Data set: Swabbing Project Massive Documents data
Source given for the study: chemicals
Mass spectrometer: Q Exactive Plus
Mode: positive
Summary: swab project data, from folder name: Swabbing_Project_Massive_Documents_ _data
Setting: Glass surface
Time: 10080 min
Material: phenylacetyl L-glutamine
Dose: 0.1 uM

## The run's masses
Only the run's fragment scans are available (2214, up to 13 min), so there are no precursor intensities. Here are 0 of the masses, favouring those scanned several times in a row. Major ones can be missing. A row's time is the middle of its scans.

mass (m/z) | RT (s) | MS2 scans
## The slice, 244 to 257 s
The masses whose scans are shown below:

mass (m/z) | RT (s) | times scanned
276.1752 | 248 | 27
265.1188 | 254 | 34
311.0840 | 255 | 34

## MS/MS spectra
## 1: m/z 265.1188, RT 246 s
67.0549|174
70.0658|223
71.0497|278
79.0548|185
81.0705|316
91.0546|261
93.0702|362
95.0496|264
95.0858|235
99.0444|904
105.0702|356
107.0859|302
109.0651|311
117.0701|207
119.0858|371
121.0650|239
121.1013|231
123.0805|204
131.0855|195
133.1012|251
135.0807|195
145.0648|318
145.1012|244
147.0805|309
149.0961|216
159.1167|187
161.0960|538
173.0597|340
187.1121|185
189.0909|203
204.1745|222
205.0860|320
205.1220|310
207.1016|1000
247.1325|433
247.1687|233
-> Likely Phenylacetylglutamine, NC(=O)CCC(NC(=O)Cc1ccccc1)C(=O)O (C13H16N2O4, [M+H]+). Likely class: Carboxylic acids and derivatives. A better scan would help confirm this.
Annotated peaks:
- 207.1016: C12H15O3+
- 205.0860: C12H13O3+
- 189.0909: C12H13O2+
- 173.0597: C11H9O2+
- 161.0960: C11H13O+
- 159.1167: C12H15+
- 149.0961: C10H13O+
- 147.0805: C10H11O+
- 145.1012: C11H13+
- 145.0648: C10H9O+
- 135.0807: C9H11O+
- 133.1012: C10H13+
- 131.0855: C10H11+
- 123.0805: C8H11O+
- 121.1013: C9H13+
- 121.0650: C8H9O+ (piece *C(=O)Cc1ccccc1)
- 119.0858: C9H11+
- 117.0701: C9H9+
- 109.0651: C7H9O+
- 107.0859: C8H11+
- 105.0702: C8H9+
- 99.0444: C5H7O2+
- 95.0858: C7H11+
- 95.0496: C6H7O+
- 93.0702: C7H9+ (piece *Cc1ccccc1)
- 91.0546: C7H7+ benzyl/tropylium
- 81.0705: C6H9+
- 79.0548: C6H7+ (piece *c1ccccc1)
- 71.0497: C4H7O+
- 70.0658: C4H8N+
- 67.0549: C5H7+
Structure candidates for C13H16N2O4 [M+H]+, most likely first:
- Phenylacetylglutamine, NC(=O)CCC(NC(=O)Cc1ccccc1)C(=O)O 0.75
- (2-phenylacetyl) (2S)-2,5-diamino-5-oxopentanoate, NC(=O)CCC(N)C(=O)OC(=O)Cc1ccccc1 0.04
- something else 0.21

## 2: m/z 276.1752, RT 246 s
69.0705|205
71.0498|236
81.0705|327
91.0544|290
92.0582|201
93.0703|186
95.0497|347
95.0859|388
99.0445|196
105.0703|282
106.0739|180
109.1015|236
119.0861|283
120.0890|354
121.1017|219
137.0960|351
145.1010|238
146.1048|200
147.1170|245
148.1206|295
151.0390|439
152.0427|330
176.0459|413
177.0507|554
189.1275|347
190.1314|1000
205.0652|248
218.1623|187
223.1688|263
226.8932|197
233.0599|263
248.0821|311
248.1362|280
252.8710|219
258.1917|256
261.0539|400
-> Tentative composition C20H22N+. A better scan would help confirm this.

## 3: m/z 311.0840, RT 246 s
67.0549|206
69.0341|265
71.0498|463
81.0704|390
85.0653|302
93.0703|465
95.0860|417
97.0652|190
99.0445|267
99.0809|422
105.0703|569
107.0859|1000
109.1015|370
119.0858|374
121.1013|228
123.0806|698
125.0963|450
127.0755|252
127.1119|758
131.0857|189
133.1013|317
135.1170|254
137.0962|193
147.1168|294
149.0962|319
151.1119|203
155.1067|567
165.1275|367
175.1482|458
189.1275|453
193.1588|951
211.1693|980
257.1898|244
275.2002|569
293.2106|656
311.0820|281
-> [M+H]+ of C12H14N4O4S; probably Sulfadimethoxine, COc1cc(NS(=O)(=O)c2ccc(N)cc2)nc(OC)n1 or a near isomer. A better scan would help confirm this.
Annotated peaks:
- 311.0820: precursor
- 189.1275: C11H15N3+•
- 155.1067: C9H15O2+
- 151.1119: C10H15O+
- 149.0962: C10H13O+
- 137.0962: C9H13O+
- 135.1170: C10H15+
- 133.1013: C10H13+
- 131.0857: C10H11+
- 127.0755: C7H11O2+
- 125.0963: C8H13O+
- 123.0806: C8H11O+
- 121.1013: C9H13+
- 119.0858: C9H11+
- 109.1015: C8H13+
- 107.0859: C8H11+
- 105.0703: C8H9+
- 99.0809: C6H11O+
- 99.0445: C5H7O2+
- 97.0652: C6H9O+
- 95.0860: C7H11+
- 93.0703: C7H9+
- 85.0653: C5H9O+
- 81.0704: C6H9+
- 71.0498: C4H7O+
- 69.0341: C4H5O+
- 67.0549: C5H7+
Structure candidates for C12H14N4O4S [M+H]+, most likely first:
- Sulfadimethoxine, COc1cc(NS(=O)(=O)c2ccc(N)cc2)nc(OC)n1 0.35
- Sulfadoxine, COc1ncnc(NS(=O)(=O)c2ccc(N)cc2)c1OC 0.07
- sulphamoprine, COc1cc(OC)nc(NS(=O)(=O)c2ccc(N)cc2)n1 0.05
- something else 0.53

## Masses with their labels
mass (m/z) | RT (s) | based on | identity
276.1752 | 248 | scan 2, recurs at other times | tentatively C20H22N+ (perhaps background, or a peak's tail)
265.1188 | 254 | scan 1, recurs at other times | likely Phenylacetylglutamine, C13H16N2O4 [M+H]+ (perhaps background, or a peak's tail)
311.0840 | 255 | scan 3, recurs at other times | likely Sulfadimethoxine or an isomer, C12H14N4O4S [M+H]+, often an added standard (perhaps background, or a peak's tail)